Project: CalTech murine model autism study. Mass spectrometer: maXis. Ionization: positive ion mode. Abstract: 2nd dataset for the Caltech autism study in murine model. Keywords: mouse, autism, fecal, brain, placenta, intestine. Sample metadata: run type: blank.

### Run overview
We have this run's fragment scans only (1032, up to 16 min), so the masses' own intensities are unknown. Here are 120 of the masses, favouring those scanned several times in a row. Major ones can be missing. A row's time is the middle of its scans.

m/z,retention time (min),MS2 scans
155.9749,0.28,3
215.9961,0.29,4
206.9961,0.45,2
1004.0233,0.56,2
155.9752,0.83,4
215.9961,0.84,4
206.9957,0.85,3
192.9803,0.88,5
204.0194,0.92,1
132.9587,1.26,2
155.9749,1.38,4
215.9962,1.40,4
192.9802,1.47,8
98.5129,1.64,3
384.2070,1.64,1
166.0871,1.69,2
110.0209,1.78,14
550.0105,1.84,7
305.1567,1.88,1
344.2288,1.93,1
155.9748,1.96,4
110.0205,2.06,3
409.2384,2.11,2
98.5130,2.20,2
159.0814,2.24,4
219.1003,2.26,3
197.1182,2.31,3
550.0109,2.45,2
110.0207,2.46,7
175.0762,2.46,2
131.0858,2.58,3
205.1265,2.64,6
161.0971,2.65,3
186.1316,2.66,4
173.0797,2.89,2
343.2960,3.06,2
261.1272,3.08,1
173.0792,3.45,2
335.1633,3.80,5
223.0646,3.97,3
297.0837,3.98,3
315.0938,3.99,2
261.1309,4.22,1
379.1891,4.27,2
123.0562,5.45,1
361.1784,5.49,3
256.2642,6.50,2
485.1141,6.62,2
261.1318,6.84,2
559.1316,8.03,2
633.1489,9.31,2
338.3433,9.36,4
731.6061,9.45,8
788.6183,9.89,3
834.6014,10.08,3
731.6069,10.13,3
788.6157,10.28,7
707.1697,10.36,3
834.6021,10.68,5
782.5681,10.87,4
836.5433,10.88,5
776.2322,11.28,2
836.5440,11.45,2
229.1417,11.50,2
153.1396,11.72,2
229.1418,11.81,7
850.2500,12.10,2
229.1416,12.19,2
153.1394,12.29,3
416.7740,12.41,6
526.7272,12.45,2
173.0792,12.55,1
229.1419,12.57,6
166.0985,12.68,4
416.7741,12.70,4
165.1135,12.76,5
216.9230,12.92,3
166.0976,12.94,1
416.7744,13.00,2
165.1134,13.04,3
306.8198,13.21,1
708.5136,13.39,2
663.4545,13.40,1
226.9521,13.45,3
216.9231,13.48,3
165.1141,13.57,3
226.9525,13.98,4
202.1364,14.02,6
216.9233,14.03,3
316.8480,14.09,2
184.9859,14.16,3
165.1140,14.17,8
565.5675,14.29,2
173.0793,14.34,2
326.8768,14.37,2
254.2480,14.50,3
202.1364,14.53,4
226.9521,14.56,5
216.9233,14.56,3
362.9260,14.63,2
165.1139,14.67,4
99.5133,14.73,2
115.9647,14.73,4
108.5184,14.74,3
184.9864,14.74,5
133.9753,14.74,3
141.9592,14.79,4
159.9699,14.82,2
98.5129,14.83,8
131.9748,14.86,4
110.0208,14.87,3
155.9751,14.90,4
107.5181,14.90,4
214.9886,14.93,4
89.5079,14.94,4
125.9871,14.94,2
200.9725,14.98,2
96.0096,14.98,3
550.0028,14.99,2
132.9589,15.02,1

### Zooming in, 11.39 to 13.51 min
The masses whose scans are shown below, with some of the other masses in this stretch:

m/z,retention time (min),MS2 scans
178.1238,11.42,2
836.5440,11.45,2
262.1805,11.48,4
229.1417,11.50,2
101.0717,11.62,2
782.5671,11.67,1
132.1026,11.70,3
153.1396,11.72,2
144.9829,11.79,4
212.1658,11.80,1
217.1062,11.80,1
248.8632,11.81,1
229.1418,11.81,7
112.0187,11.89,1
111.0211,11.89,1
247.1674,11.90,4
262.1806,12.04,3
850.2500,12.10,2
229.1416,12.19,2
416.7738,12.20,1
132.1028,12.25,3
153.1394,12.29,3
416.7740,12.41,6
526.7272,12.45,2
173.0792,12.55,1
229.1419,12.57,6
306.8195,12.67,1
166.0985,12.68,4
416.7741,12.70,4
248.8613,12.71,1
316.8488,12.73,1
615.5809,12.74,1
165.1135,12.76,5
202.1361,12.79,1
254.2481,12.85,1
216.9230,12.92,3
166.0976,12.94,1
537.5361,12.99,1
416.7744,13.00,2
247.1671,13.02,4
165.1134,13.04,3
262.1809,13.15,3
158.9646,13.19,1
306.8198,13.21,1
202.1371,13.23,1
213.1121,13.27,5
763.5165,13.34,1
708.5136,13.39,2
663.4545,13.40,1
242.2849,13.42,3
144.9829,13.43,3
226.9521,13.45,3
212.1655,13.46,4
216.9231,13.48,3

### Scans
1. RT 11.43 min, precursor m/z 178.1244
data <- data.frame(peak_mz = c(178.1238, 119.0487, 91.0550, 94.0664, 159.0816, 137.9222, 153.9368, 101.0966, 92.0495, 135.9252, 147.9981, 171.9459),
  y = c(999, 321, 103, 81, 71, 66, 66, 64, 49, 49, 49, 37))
No confident formula. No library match.

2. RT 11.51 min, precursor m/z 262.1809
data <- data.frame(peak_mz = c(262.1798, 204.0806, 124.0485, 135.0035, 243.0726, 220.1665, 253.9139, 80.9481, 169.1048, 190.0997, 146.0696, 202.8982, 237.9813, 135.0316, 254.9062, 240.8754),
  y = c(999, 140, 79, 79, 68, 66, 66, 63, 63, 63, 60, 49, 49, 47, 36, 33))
Best ion formula, uncertain: C16H24NO2+. A better scan would help confirm this.

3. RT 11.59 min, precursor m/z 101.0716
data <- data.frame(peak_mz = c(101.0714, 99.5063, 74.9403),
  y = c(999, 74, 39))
Best ion formula, uncertain: C4H9N2O+. A better scan would help confirm this.

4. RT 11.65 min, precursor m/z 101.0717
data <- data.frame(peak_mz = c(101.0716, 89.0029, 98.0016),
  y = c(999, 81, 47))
Best ion formula, uncertain: C4H9N2O+. A better scan would help confirm this.

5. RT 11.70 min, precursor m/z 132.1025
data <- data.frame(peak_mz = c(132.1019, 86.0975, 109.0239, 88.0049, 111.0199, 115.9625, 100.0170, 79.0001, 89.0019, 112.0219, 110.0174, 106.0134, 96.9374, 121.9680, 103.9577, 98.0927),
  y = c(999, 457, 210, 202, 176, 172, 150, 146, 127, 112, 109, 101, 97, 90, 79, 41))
Mass differences fit CH2O2 to 86.0975. Likely formula C6H13NO2 ([M+H]+, ion C6H14NO2+).

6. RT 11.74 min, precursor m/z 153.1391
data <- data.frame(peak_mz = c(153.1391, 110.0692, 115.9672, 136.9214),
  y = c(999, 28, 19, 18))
Best ion formula, uncertain: C9H17N2+. A better scan would help confirm this.

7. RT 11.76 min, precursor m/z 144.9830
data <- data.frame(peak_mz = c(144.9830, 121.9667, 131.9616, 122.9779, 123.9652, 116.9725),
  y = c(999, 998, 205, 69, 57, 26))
Best ion formula, uncertain: C5H2N2NaS+. A better scan would help confirm this. Much of the strong signal is not assigned to this ion.

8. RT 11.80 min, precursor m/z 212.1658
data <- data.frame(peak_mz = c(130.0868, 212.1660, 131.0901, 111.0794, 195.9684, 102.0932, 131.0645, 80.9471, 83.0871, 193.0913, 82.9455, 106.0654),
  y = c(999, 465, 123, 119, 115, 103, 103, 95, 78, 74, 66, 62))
Likely formula C12H21NO2 ([M+H]+, ion C12H22NO2+). A better scan would help confirm this. (p = 0.80)

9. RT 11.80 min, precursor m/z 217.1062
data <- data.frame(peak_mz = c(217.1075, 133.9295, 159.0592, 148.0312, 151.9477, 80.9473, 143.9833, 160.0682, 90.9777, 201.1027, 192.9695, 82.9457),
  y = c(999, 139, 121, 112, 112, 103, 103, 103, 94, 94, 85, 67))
Reads as inorganic or metal-containing ion. A better scan would help confirm this. (p = 0.73)

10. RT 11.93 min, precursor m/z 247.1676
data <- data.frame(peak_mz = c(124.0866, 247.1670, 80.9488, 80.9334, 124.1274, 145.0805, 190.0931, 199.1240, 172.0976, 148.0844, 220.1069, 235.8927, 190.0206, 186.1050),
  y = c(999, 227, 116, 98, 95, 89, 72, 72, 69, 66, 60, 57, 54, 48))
Best ion formula, uncertain: C12H19N6+. A better scan would help confirm this. (p = 0.86)

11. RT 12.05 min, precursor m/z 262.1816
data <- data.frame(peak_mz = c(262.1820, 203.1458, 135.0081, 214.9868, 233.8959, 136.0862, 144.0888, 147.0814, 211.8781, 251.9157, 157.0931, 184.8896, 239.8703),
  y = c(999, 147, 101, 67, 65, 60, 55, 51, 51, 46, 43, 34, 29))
Best ion formula, uncertain: C16H24NO2+. A better scan would help confirm this.

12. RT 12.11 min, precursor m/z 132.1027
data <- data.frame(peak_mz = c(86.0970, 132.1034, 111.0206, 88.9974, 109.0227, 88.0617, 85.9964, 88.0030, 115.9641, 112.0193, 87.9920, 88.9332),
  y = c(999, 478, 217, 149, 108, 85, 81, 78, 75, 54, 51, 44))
Mass differences fit CH2O2 to 86.0970. Best ion formula, uncertain: C6H14NO2+. A better scan would help confirm this. (p = 0.73).
Chance of each structure for C6H13NO2 [M+H]+: 0.40 Leucine, CC(C)CC(N)C(=O)O; 0.05 Isoleucine, CCC(C)C(N)C(=O)O; 0.55 not listed

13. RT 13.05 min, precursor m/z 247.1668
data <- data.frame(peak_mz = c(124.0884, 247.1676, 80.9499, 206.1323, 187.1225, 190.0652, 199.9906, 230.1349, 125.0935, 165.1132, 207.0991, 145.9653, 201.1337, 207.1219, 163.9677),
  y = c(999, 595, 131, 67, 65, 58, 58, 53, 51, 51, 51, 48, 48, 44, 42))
Best ion formula, uncertain: C12H19N6+. A better scan would help confirm this.

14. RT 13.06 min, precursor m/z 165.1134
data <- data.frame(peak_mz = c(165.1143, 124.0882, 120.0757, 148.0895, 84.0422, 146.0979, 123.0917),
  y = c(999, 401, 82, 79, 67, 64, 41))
Best ion formula, uncertain: C8H13N4+. A better scan would help confirm this.

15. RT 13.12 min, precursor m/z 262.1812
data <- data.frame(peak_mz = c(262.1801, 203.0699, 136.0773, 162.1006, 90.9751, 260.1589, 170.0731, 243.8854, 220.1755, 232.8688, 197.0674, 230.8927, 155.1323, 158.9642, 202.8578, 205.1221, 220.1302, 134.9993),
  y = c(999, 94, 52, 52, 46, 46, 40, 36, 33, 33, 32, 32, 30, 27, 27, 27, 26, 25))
Best ion formula, uncertain: C16H24NO2+. A better scan would help confirm this.

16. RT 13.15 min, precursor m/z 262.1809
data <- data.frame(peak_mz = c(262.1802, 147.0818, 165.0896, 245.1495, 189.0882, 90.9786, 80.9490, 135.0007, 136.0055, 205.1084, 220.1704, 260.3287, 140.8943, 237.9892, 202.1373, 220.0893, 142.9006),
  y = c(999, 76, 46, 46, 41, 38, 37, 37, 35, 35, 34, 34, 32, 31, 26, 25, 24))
Mass differences fit C2H2O to 220.1704. Best ion formula, uncertain: C16H24NO2+. A better scan would help confirm this.

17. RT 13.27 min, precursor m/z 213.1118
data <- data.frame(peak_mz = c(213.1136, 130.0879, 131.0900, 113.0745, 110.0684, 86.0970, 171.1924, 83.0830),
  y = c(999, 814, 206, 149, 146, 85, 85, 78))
Best ion formula, uncertain: C12H13N4+. A better scan would help confirm this.

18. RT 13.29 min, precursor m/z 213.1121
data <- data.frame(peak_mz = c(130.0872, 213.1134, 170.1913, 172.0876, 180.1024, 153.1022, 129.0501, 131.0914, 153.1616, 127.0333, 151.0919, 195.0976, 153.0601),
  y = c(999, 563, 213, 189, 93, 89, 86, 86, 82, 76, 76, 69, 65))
Best ion formula, uncertain: C12H13N4+. A better scan would help confirm this.

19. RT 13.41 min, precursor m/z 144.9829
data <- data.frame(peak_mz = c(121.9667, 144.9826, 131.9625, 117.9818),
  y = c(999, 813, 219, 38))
Reads as inorganic or metal-containing ion. A better scan would help confirm this. (p = 0.70)

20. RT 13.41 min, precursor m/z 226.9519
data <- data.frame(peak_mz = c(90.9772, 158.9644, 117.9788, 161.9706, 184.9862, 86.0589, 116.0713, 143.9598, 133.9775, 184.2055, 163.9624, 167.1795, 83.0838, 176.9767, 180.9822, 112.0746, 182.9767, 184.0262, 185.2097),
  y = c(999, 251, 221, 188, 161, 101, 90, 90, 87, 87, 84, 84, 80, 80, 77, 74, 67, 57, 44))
Reads as salt cluster ion. A better scan would help confirm this. (p = 0.78)

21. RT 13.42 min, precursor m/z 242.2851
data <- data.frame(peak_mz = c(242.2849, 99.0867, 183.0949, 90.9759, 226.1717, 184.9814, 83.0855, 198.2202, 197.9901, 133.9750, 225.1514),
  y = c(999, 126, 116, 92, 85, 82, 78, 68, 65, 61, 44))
Best ion formula, uncertain: C16H36N+. A better scan would help confirm this.

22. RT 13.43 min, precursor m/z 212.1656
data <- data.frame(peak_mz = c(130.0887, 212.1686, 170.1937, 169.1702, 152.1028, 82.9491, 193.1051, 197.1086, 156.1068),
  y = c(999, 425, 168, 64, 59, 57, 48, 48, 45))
Composition C12H22NO2+; not identified further. A better scan would help confirm this. Much of the strong signal is not assigned to this ion.

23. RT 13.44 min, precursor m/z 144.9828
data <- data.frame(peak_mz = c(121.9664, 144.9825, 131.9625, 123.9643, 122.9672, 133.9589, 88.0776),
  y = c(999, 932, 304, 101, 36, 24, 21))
Reads as inorganic or metal-containing ion. (p = 0.80)

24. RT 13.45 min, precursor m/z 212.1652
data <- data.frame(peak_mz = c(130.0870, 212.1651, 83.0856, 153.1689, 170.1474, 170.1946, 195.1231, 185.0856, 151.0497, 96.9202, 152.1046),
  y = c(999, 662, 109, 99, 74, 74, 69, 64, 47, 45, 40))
Likely formula C12H21NO2 ([M+H]+, ion C12H22NO2+). A better scan would help confirm this. (p = 0.78).
Chance of each structure for C12H21NO2 [M+H]+: 0.41 1-(cyclohexylamino)cyclopentane-1-carboxylic acid, O=C(O)C1(NC2CCCCC2)CCCC1; 0.03 cyclohexyl piperidine-2-carboxylate, O=C(OC1CCCCC1)C1CCCCN1; 0.56 not listed

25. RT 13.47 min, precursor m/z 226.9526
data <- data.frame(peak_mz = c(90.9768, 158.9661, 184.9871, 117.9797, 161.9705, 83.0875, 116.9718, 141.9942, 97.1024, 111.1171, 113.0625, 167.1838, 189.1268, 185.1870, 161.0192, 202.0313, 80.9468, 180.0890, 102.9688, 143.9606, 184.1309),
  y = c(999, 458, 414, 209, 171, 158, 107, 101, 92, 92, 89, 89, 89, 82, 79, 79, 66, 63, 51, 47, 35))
Reads as salt cluster ion. (p = 0.80)

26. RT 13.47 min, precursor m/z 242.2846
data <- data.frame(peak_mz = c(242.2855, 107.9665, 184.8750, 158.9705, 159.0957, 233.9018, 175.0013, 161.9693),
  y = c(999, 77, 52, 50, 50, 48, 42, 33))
Best ion formula, uncertain: C16H36N+.

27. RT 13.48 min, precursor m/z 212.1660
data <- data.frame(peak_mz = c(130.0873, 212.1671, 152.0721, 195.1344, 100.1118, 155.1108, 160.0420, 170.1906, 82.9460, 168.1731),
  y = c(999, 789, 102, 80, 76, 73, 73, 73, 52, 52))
Formula candidates: C12H22NO2+, score 0.35. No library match.

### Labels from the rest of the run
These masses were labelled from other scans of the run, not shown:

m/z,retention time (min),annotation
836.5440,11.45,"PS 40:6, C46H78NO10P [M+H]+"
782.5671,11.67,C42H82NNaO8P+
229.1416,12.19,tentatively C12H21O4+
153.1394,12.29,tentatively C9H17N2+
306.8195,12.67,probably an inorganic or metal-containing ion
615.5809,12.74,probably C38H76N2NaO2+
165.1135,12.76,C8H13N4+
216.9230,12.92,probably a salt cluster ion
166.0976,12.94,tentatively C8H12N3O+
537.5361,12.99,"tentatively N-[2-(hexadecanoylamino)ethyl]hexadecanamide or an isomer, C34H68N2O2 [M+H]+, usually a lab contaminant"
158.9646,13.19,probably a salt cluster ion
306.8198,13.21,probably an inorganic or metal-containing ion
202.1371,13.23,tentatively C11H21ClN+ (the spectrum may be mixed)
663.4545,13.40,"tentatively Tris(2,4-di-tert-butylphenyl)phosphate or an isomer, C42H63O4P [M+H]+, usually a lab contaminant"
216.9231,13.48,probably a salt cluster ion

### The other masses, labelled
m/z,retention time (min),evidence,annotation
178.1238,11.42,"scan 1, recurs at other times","unlabelled (perhaps background, or a peak's tail)"
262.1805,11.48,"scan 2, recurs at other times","tentatively C16H24NO2+ (perhaps background, or a peak's tail)"
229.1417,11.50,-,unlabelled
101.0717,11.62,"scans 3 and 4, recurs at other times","tentatively C4H9N2O+ (perhaps background, or a peak's tail)"
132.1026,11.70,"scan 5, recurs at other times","probably C6H13NO2 [M+H]+ (perhaps background, or a peak's tail)"
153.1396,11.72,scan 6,tentatively C9H17N2+
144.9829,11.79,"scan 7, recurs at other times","tentatively C5H2N2NaS+ (the spectrum may be mixed) (perhaps background, or a peak's tail)"
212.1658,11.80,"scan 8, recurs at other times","probably C12H21NO2 [M+H]+ (perhaps background, or a peak's tail)"
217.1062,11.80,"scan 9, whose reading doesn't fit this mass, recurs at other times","unlabelled (perhaps background, or a peak's tail)"
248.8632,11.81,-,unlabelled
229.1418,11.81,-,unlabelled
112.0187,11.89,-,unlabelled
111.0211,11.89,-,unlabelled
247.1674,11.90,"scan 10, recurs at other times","tentatively C12H19N6+ (perhaps background, or a peak's tail)"
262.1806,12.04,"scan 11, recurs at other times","tentatively C16H24NO2+ (perhaps background, or a peak's tail)"
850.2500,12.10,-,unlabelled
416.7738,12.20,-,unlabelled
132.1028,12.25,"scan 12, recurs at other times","tentatively C6H14NO2+ (perhaps background, or a peak's tail)"
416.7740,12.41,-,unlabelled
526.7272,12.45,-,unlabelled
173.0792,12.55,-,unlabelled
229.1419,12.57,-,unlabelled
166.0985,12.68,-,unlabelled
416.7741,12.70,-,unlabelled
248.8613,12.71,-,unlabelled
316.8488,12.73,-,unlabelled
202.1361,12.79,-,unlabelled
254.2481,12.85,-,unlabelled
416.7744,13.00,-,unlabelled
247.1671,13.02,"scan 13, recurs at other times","tentatively C12H19N6+ (perhaps background, or a peak's tail)"
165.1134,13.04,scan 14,tentatively C8H13N4+
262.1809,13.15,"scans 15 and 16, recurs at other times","tentatively C16H24NO2+ (perhaps background, or a peak's tail)"
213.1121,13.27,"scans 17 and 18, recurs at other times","tentatively C12H13N4+ (perhaps background, or a peak's tail)"
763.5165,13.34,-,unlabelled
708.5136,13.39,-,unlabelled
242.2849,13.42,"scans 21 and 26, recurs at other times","tentatively C16H36N+ (perhaps background, or a peak's tail)"
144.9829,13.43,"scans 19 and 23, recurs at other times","probably an inorganic or metal-containing ion (perhaps background, or a peak's tail)"
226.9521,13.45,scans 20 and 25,probably a salt cluster ion
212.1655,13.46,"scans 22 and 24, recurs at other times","probably C12H21NO2 [M+H]+ (perhaps background, or a peak's tail)"